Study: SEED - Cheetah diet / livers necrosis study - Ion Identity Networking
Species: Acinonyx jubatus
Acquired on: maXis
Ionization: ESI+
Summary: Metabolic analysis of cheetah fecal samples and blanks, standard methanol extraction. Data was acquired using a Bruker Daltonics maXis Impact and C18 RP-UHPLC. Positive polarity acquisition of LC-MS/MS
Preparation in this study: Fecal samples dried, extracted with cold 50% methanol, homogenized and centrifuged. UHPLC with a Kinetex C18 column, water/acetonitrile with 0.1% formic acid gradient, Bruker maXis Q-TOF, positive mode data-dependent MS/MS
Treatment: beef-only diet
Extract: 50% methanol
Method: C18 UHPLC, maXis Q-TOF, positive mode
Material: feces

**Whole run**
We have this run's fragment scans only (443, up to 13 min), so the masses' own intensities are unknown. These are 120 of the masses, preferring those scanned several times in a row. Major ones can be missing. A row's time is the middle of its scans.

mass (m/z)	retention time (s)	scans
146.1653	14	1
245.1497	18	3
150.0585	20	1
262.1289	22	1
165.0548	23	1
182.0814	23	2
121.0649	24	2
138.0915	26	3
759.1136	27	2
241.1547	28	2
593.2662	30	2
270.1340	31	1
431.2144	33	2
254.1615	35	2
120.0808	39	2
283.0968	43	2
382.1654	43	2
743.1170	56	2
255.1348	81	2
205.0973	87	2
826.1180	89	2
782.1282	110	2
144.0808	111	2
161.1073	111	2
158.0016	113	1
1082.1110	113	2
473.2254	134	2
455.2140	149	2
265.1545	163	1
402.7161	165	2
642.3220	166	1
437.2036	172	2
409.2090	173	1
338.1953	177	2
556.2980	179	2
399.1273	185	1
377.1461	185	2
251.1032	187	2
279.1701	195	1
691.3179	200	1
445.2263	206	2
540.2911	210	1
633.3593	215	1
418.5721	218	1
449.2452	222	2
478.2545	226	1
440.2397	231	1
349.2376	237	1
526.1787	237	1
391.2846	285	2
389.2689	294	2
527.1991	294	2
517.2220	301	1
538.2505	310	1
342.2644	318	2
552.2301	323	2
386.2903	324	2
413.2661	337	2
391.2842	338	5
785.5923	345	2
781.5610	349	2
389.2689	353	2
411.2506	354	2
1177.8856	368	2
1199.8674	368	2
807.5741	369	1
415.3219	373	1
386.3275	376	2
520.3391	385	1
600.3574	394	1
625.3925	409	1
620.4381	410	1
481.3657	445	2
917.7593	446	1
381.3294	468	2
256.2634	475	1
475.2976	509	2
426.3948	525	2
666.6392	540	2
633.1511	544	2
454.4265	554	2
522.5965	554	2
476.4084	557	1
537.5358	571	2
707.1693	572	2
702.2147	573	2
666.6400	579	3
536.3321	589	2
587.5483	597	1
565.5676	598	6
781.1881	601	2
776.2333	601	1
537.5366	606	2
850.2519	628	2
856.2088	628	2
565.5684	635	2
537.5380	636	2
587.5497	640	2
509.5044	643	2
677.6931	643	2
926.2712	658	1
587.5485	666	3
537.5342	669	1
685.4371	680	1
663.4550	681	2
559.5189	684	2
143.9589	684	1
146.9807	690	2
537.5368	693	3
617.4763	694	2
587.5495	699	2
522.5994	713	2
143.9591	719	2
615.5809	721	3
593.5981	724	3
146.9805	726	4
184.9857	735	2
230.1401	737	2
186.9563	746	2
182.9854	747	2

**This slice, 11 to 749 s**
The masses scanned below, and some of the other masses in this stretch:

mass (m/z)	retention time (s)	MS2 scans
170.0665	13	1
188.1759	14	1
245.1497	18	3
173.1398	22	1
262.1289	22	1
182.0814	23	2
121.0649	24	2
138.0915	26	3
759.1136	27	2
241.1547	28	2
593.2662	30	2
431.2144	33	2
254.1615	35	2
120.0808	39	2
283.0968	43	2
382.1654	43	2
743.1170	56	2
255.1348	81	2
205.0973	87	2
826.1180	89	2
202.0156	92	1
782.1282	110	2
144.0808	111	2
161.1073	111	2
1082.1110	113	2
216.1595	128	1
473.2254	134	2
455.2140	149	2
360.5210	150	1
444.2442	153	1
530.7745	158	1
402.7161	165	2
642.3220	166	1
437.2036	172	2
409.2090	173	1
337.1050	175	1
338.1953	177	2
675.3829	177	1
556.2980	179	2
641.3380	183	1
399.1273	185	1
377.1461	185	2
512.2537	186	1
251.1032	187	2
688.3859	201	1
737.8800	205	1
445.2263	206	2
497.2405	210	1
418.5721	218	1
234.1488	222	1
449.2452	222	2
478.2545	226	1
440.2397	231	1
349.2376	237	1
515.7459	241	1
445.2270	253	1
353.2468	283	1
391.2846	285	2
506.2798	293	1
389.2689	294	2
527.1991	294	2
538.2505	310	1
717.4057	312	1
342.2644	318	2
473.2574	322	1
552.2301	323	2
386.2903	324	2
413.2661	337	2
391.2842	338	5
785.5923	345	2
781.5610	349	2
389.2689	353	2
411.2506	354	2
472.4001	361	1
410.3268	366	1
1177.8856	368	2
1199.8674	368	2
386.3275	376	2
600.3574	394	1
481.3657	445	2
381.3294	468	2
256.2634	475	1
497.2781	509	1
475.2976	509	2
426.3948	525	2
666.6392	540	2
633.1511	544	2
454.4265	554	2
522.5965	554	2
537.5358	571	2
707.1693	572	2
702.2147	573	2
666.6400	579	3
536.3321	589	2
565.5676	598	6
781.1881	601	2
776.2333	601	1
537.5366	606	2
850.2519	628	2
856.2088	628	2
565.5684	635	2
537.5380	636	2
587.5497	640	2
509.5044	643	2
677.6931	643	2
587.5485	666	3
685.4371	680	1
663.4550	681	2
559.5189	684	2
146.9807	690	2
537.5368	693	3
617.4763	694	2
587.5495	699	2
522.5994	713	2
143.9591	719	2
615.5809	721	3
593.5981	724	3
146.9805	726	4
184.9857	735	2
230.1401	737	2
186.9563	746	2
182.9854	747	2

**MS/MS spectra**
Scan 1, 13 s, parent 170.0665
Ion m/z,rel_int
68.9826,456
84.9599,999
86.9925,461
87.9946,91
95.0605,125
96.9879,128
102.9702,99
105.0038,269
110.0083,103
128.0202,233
Neutral losses: C3H6 to 128.0202. No formula scored well. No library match.

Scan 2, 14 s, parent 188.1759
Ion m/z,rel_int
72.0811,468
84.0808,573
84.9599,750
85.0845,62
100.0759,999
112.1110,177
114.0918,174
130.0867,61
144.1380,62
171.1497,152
[M+H]+ of C9H21N3O; a weak lead is N1-Acetylspermidine, CC(=O)NCCCNCCCCN or something close to it. Likely class: Carboximidic acids and derivatives.
Structure candidates for C9H21N3O [M+H]+, most likely first: N1-Acetylspermidine, CC(=O)NCCCNCCCCN, p=0.23; N8-Acetylspermidine, CC(=O)NCCCCNCCCN, p=0.03; other, p=0.74
Peaks: 72.0811 C4H10N+; 84.0808 C5H10N+; 100.0759 C5H10NO+; 114.0918 C6H12NO+; 144.1380 C8H18NO+; 171.1497 C9H19N2O+

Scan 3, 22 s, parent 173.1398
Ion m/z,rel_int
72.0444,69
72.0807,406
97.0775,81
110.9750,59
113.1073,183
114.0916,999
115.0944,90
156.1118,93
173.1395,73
Likely Acetylagmatine, CC(=O)NCCCCNC(=N)N (C7H16N4O, [M+H]+). This scan alone may not settle the call.
Structure candidates for C7H16N4O [M+H]+, most likely first: Acetylagmatine, CC(=O)NCCCCNC(=N)N, p=0.76; other, p=0.24
Peaks: 72.0444 C3H6NO+; 72.0807 C4H10N+; 113.1073 C6H13N2+; 114.0916 C6H12NO+; 173.1395 precursor

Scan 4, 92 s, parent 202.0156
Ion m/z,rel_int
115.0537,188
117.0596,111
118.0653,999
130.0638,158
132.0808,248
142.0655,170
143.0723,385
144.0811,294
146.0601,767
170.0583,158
No formula scored well. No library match.

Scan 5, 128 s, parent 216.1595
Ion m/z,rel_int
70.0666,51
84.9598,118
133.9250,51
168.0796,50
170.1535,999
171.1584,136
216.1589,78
Best ion formula, uncertain: C11H22NO3+. The call may need more than this one scan.
Peaks: 170.1535 C10H20NO+; 216.1589 precursor

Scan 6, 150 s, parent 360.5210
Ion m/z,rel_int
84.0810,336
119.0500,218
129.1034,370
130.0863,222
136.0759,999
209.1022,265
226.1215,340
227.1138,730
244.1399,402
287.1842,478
By mass alone: 136.0759 C8H10NO+, 130.0863 C6H12NO2+, 84.0810 C5H10N+. No formula scored well. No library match.

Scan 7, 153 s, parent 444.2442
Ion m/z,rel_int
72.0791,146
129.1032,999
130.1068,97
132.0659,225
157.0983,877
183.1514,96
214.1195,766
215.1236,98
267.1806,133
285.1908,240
Best ion formula, uncertain: C19H34N5O7+. This scan alone may not settle the call.
Structure candidates for C19H33N5O7 [M+H]+, most likely first: CC(C)C(N)C(=O)NCC(=O)NC(C(=O)N1CC(O)CC1C(=O)NCC(=O)O)C(C)C, p=0.10; other, p=0.90
Peaks: 129.1032 C6H13N2O+; 132.0659 C5H10NO3+; 214.1195 C9H16N3O3+; 267.1806 C12H27O6+

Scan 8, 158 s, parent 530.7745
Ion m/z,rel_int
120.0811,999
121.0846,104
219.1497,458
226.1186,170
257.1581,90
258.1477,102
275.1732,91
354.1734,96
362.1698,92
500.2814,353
By mass alone: 120.0811 C8H10N+. No formula scored well. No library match.

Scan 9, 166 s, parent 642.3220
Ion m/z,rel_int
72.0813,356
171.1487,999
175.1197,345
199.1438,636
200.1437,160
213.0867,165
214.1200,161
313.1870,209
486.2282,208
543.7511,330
By mass alone: 72.0813 C4H10N+. No formula scored well. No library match.

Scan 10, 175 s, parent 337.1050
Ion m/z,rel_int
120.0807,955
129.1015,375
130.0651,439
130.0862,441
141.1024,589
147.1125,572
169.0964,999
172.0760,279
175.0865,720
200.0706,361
By mass alone: 147.1125 C6H15N2O2+, 141.1024 C7H13N2O+, 130.0862 C6H12NO2+, 130.0651 C9H8N+, 120.0807 C8H10N+. No formula scored well. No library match.

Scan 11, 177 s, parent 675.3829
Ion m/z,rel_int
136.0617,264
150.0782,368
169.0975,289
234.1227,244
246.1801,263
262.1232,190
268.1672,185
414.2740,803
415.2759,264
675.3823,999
C32H51N8O8+; most likely C32H50N8O8 as [M+H]+. No structure assigned.
Structure candidates for C32H50N8O8 [M+H]+, most likely first: CC(NC(=O)C1CCCN1C(=O)C(Cc1ccccc1)NC(=O)C(N)CC(N)=O)C(=O)NC(C(=O)NC(CCCCN)C(=O)O)C(C)C (in silico), p=0.22; other, p=0.78
Peaks: 136.0617 C5H6N5+; 150.0782 C6H8N5+; 169.0975 C8H13N2O2+; 234.1227 C10H14N6O+•; 262.1232 C18H16NO+; 268.1672 C15H24O4+•; 675.3823 precursor

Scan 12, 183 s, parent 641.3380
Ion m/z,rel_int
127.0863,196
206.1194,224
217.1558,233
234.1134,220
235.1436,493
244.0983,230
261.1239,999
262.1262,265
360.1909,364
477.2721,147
By mass alone: 127.0863 C6H11N2O+. No formula scored well. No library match.

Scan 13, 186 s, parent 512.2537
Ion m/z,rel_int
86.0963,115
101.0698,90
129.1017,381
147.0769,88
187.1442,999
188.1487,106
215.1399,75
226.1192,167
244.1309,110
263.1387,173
By mass alone: 147.0769 C5H11N2O3+, 86.0963 C5H12N+. No formula scored well. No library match.

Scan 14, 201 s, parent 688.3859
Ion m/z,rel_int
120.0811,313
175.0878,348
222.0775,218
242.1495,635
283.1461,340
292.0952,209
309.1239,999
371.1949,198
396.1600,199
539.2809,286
Best ion formula, uncertain: C30H54N7O11+.
Peaks: 120.0811 C8H10N+; 222.0775 C12H8N5+; 242.1495 C11H20N3O3+; 309.1239 C18H17N2O3+; 539.2809 C24H39N6O8+

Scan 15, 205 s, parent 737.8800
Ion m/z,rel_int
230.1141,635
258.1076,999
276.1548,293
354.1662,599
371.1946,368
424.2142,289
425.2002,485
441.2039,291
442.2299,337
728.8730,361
No formula scored well. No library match.

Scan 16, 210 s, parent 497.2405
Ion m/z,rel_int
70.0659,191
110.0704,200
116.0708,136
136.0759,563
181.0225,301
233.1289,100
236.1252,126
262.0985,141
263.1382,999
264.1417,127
Best ion formula, uncertain: C26H33N4O6+.
Peaks: 70.0659 C4H8N+; 110.0704 C5H8N3+; 116.0708 C5H10NO2+; 136.0759 C8H10NO+; 233.1289 C13H17N2O2+; 263.1382 C14H19N2O3+

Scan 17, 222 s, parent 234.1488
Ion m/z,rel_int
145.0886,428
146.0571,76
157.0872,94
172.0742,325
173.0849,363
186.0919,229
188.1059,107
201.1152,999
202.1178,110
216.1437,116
Best ion formula, uncertain: C14H20NO2+. The call may need more than this one scan.
Peaks: 145.0886 C10H11N+•; 186.0919 C12H12NO+; 201.1152 C13H15NO+•

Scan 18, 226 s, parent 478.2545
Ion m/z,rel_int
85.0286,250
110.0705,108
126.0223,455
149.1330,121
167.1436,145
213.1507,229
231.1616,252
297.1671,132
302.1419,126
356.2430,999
By mass alone: 167.1436 C11H19O+, 149.1330 C11H17+, 85.0286 C4H5O2+. No formula scored well. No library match.

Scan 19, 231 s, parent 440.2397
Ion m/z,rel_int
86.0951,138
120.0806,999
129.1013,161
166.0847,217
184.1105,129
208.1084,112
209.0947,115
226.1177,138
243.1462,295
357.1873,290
By mass alone: 120.0806 C8H10N+. No formula scored well. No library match.

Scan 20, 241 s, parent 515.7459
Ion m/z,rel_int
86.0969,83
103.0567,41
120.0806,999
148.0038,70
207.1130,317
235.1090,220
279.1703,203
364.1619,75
By mass alone: 120.0806 C8H10N+, 86.0969 C5H12N+. No formula scored well. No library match.

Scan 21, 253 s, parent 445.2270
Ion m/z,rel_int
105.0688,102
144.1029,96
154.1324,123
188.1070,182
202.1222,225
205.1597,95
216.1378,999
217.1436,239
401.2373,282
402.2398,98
Neutral losses: CO2 to 401.2373. No formula scored well. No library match.

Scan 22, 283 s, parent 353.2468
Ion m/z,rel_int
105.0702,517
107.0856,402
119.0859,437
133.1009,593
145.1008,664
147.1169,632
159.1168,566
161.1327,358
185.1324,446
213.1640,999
Ion formula C24H33O2+; adduct and structure open. Likely class: Steroids and steroid derivatives. This scan alone may not settle the call.
Peaks: 105.0702 C8H9+; 107.0856 C8H11+; 119.0859 C9H11+; 133.1009 C10H13+; 145.1008 C11H13+; 147.1169 C11H15+; 159.1168 C12H15+; 161.1327 C12H17+; 185.1324 C14H17+; 213.1640 C16H21+

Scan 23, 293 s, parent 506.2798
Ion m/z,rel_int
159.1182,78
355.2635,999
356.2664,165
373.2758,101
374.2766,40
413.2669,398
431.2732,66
Best ion formula, uncertain: C24H44NO8S+. Another ion of the same compound would help confirm this.

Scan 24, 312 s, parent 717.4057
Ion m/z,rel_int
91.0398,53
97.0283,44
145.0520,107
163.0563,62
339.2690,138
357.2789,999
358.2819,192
Best ion formula, uncertain: C36H61O14+. Another ion of the same compound would help confirm this.
Peaks: 91.0398 C3H7O3+; 97.0283 C5H5O2+; 339.2690 C24H35O+; 357.2789 C24H37O2+

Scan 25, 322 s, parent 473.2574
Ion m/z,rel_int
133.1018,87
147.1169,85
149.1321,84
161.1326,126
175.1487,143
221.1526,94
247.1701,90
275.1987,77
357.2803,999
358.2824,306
Ion formula C24H41O7S+; adduct and structure open.

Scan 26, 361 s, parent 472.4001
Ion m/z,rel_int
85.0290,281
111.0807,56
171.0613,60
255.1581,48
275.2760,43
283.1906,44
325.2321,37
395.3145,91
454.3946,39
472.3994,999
Best ion formula, uncertain: C27H54NO5+.
Peaks: 85.0290 C4H5O2+; 111.0807 C7H11O+; 395.3145 C24H43O4+; 472.3994 precursor

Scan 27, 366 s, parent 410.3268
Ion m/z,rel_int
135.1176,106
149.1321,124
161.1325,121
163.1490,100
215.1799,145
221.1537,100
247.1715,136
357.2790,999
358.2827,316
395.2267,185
C24H44NO4+; most likely C24H40O4 as [M+NH4]+. No structure assigned. Likely class: Steroids and steroid derivatives.
Structure candidates for C24H40O4 [M+NH4]+, most likely first: Deoxycholic acid, CC(CCC(=O)O)C1CCC2C3CCC4CC(O)CCC4(C)C3CC(O)C12C, p=0.11; ChenoDeoxyCholic acid, CC(CCC(=O)O)C1CCC2C3C(O)CC4CC(O)CCC4(C)C3CCC12C, p=0.05; other, p=0.84
Peaks: 135.1176 C10H15+; 149.1321 C11H17+; 161.1325 C12H17+; 163.1490 C12H19+; 215.1799 C16H23+; 221.1537 C14H21O2+; 357.2790 C24H37O2+

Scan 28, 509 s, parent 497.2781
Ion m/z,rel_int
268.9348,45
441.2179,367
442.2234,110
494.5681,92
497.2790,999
C28H43NaO4P+; most likely C28H43O4P as [M+Na]+. No structure assigned. Another ion of the same compound would help confirm this.
Peaks: 441.2179 C24H35NaO4P+; 497.2790 precursor

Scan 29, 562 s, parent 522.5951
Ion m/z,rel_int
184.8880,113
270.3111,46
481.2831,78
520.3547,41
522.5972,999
Best ion formula, uncertain: C36H76N+. This scan alone may not settle the call.

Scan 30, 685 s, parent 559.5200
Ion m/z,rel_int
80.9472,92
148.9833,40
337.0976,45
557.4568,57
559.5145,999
Reads as inorganic or metal-containing ion. This scan alone may not settle the call.

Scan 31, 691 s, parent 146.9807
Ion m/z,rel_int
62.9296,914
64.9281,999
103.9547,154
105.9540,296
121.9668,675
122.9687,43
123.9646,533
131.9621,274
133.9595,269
Reads as inorganic or metal-containing ion.

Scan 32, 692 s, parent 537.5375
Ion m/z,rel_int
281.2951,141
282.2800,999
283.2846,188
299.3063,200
[M+H]+ of C34H68N2O2; a weak lead is N-[2-(hexadecanoylamino)ethyl]hexadecanamide, CCCCCCCCCCCCCCCC(=O)NCCNC(=O)CCCCCCCCCCCCCCC or something close to it. Likely class: Fatty Acyls.
Peaks: 281.2951 C18H37N2+; 282.2800 C18H36NO+; 299.3063 C18H39N2O+

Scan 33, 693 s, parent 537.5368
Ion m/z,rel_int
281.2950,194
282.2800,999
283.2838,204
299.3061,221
[M+H]+ of C34H68N2O2; a weak lead is N-[2-(hexadecanoylamino)ethyl]hexadecanamide, CCCCCCCCCCCCCCCC(=O)NCCNC(=O)CCCCCCCCCCCCCCC or something close to it. Likely class: Fatty Acyls.
Peaks: 281.2950 C18H37N2+; 282.2800 C18H36NO+; 299.3061 C18H39N2O+

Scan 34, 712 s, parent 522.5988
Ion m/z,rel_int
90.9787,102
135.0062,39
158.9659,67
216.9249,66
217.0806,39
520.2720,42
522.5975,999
Reads as inorganic or metal-containing ion.

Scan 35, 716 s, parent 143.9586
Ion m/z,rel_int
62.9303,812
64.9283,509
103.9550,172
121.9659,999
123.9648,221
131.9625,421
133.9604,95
Reads as inorganic or metal-containing ion.

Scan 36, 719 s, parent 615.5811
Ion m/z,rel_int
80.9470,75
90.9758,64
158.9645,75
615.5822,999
Reads as inorganic or metal-containing ion. This scan alone may not settle the call.

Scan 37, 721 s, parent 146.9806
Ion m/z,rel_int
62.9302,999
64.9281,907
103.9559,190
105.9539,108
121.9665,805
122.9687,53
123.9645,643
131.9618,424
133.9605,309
Reads as inorganic or metal-containing ion.

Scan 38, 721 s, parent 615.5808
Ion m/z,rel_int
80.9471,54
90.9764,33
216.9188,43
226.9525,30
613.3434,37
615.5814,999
Ion formula C38H76N2NaO2+; adduct and structure open. Another ion of the same compound would help confirm this.

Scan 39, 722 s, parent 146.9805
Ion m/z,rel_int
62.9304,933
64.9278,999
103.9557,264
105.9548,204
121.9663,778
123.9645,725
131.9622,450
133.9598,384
Reads as inorganic or metal-containing ion.

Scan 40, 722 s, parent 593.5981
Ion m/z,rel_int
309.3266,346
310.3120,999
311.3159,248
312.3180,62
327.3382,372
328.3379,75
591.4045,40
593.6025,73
Ion formula C38H77N2O2+; adduct and structure open.

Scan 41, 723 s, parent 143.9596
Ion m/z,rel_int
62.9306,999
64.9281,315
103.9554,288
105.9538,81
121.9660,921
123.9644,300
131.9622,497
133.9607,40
Reads as inorganic or metal-containing ion.

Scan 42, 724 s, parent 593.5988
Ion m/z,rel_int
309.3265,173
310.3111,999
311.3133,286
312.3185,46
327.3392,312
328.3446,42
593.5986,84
Best ion formula, uncertain: C38H77N2O2+. The call may need more than this one scan.
Structure candidates for C38H76N2O2 [M+H]+, most likely first: CCCCCCCCCCCCCCCCCC(=O)NCCNC(=O)CCCCCCCCCCCCCCCCC, p=0.52; N-(2-aminoethyl)-N-octadecanoyloctadecanamide, CCCCCCCCCCCCCCCCCC(=O)N(CCN)C(=O)CCCCCCCCCCCCCCCCC, p=0.03; other, p=0.45
Peaks: 309.3265 C20H41N2+; 310.3111 C20H40NO+; 593.5986 precursor

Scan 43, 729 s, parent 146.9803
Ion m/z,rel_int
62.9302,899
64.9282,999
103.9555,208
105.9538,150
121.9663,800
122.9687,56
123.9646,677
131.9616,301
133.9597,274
Reads as inorganic or metal-containing ion.

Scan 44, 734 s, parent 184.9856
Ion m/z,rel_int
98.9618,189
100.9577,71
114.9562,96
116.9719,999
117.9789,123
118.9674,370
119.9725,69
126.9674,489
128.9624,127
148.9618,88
Reads as inorganic or metal-containing ion.

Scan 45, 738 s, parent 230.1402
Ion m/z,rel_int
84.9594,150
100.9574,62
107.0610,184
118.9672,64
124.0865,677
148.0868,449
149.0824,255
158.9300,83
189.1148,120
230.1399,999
Best ion formula, uncertain: C12H16N5+. This scan alone may not settle the call.
Peaks: 107.0610 C6H7N2+; 124.0865 C6H10N3+; 148.0868 C8H10N3+; 149.0824 C7H9N4+; 230.1399 precursor

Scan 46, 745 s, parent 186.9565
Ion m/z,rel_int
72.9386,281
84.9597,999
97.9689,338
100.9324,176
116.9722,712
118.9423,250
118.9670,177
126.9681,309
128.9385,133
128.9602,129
Reads as inorganic or metal-containing ion.

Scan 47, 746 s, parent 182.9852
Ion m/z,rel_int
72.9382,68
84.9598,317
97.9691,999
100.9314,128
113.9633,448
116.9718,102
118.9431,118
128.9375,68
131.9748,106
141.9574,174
Reads as inorganic or metal-containing ion.

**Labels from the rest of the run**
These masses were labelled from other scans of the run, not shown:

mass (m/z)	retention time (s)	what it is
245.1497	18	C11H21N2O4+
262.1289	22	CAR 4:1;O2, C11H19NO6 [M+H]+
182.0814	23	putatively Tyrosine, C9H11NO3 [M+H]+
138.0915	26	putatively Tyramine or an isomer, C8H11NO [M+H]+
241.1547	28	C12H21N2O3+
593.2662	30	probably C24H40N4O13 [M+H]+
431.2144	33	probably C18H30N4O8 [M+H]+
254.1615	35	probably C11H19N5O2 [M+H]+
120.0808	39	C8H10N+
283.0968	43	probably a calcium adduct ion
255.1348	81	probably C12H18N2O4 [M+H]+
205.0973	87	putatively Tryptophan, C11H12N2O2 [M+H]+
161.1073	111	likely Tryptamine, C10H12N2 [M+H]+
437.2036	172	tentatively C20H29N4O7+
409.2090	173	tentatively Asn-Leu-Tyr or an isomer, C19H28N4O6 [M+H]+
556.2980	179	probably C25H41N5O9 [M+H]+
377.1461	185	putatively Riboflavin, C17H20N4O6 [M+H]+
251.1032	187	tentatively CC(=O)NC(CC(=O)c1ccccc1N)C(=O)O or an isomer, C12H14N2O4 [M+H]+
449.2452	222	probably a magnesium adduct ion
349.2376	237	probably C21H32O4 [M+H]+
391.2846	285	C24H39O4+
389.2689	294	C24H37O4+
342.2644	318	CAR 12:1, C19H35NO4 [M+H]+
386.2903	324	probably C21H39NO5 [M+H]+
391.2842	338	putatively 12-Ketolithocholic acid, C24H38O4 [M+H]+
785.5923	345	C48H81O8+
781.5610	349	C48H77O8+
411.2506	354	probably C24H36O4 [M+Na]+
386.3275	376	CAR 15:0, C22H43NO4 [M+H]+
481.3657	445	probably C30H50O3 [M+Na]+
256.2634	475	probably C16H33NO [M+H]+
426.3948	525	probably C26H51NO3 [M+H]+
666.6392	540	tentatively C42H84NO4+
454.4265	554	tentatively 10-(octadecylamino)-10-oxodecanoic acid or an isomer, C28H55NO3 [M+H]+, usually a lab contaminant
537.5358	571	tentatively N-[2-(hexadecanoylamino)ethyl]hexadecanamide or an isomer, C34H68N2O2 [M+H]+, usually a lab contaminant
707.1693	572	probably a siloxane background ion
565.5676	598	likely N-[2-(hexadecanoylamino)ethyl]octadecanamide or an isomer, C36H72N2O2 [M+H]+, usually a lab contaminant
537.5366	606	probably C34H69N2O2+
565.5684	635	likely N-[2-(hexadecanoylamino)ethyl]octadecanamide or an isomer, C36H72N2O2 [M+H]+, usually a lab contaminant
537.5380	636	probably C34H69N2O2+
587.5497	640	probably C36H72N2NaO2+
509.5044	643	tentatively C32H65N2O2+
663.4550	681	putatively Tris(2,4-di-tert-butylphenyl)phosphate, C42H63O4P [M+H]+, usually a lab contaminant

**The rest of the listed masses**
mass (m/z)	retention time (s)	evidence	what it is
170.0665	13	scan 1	unassigned
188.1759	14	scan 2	tentatively N1-Acetylspermidine or an isomer, C9H21N3O [M+H]+
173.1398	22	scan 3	likely Acetylagmatine, C7H16N4O [M+H]+
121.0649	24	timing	probably [M+H-NH3]+ of the molecule that gives 138.0915 (putatively Tyramine or an isomer)
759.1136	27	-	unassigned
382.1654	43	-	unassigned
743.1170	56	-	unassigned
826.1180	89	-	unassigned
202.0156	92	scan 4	unassigned
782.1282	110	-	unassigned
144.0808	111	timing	probably [M+H-NH3]+ of the molecule that gives 161.1073 (likely Tryptamine)
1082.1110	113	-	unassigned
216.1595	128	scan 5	tentatively C11H22NO3+
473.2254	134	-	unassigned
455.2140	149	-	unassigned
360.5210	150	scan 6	unassigned
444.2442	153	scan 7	tentatively C19H34N5O7+
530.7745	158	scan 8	unassigned
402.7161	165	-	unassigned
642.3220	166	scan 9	unassigned
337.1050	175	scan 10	unassigned
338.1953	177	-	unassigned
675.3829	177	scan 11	probably C32H50N8O8 [M+H]+
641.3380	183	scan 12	unassigned
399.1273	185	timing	probably [M+Na]+ of the molecule that gives 377.1461 (putatively Riboflavin)
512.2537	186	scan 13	unassigned
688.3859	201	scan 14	tentatively C30H54N7O11+
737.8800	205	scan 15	unassigned
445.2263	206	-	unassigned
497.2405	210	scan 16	tentatively C26H33N4O6+
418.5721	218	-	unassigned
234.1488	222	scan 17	tentatively C14H20NO2+
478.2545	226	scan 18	unassigned
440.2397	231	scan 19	unassigned
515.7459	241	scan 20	unassigned
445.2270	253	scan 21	unassigned
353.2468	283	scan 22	probably C24H33O2+
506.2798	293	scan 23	tentatively C24H44NO8S+
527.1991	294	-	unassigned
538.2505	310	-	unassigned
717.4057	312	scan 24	tentatively C36H61O14+
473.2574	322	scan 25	probably C24H41O7S+
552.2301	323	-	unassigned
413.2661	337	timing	probably [M+Na]+ of the molecule that gives 391.2842 (putatively 12-Ketolithocholic acid)
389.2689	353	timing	probably [M+H]+ of the molecule that gives 411.2506 (C24H36O4)
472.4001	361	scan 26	tentatively C27H54NO5+
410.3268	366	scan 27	probably C24H40O4 [M+NH4]+
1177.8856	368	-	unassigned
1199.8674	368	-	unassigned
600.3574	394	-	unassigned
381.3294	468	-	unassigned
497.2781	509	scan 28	probably C28H43O4P [M+Na]+
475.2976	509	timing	probably [M+H]+ of the molecule that gives 497.2781 (C28H43O4P)
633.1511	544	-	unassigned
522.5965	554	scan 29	tentatively C36H76N+
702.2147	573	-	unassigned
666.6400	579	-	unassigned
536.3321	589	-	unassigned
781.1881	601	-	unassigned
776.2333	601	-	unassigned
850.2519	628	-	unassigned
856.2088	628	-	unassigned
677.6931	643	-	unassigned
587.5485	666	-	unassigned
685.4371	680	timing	probably [M+Na]+ of the molecule that gives 663.4550 (putatively Tris(2,4-di-tert-butylphenyl)phosphate), usually a lab contaminant
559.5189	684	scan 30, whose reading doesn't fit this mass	unassigned
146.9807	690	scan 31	probably an inorganic or metal-containing ion
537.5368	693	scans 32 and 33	tentatively N-[2-(hexadecanoylamino)ethyl]hexadecanamide or an isomer, C34H68N2O2 [M+H]+, usually a lab contaminant
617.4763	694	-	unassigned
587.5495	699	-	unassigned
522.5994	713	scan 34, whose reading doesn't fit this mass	unassigned
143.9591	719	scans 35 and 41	probably an inorganic or metal-containing ion
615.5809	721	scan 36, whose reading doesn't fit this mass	unassigned
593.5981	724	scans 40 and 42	probably C38H77N2O2+
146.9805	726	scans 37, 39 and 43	probably an inorganic or metal-containing ion
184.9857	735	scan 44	probably an inorganic or metal-containing ion
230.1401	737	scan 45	tentatively C12H16N5+
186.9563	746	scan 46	probably an inorganic or metal-containing ion
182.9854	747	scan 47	probably an inorganic or metal-containing ion

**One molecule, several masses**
- At 26 s, 2 masses probably come from one molecule, putatively Tyramine or an isomer (C8H11NO): 138.0915 [M+H]+ and 121.0649 [M+H-NH3]+.
- At 111 s, 2 masses probably come from one molecule, likely Tryptamine (C10H12N2): 161.1073 [M+H]+ and 144.0808 [M+H-NH3]+.
- At 185 s, 2 masses probably come from one molecule, putatively Riboflavin (C17H20N4O6): 377.1461 [M+H]+ and 399.1273 [M+Na]+.
- At 338 s, 2 masses probably come from one molecule, putatively 12-Ketolithocholic acid (C24H38O4): 391.2842 [M+H]+ and 413.2661 [M+Na]+.
- At 354 s, 2 masses probably come from one molecule, C24H36O4: 411.2506 [M+Na]+ and 389.2689 [M+H]+.
- At 509 s, 2 masses probably come from one molecule, C28H43O4P: 497.2781 [M+Na]+ and 475.2976 [M+H]+.
- At 681 s, 2 masses probably come from one molecule, putatively Tris(2,4-di-tert-butylphenyl)phosphate (C42H63O4P), usually a lab contaminant: 663.4550 [M+H]+ and 685.4371 [M+Na]+.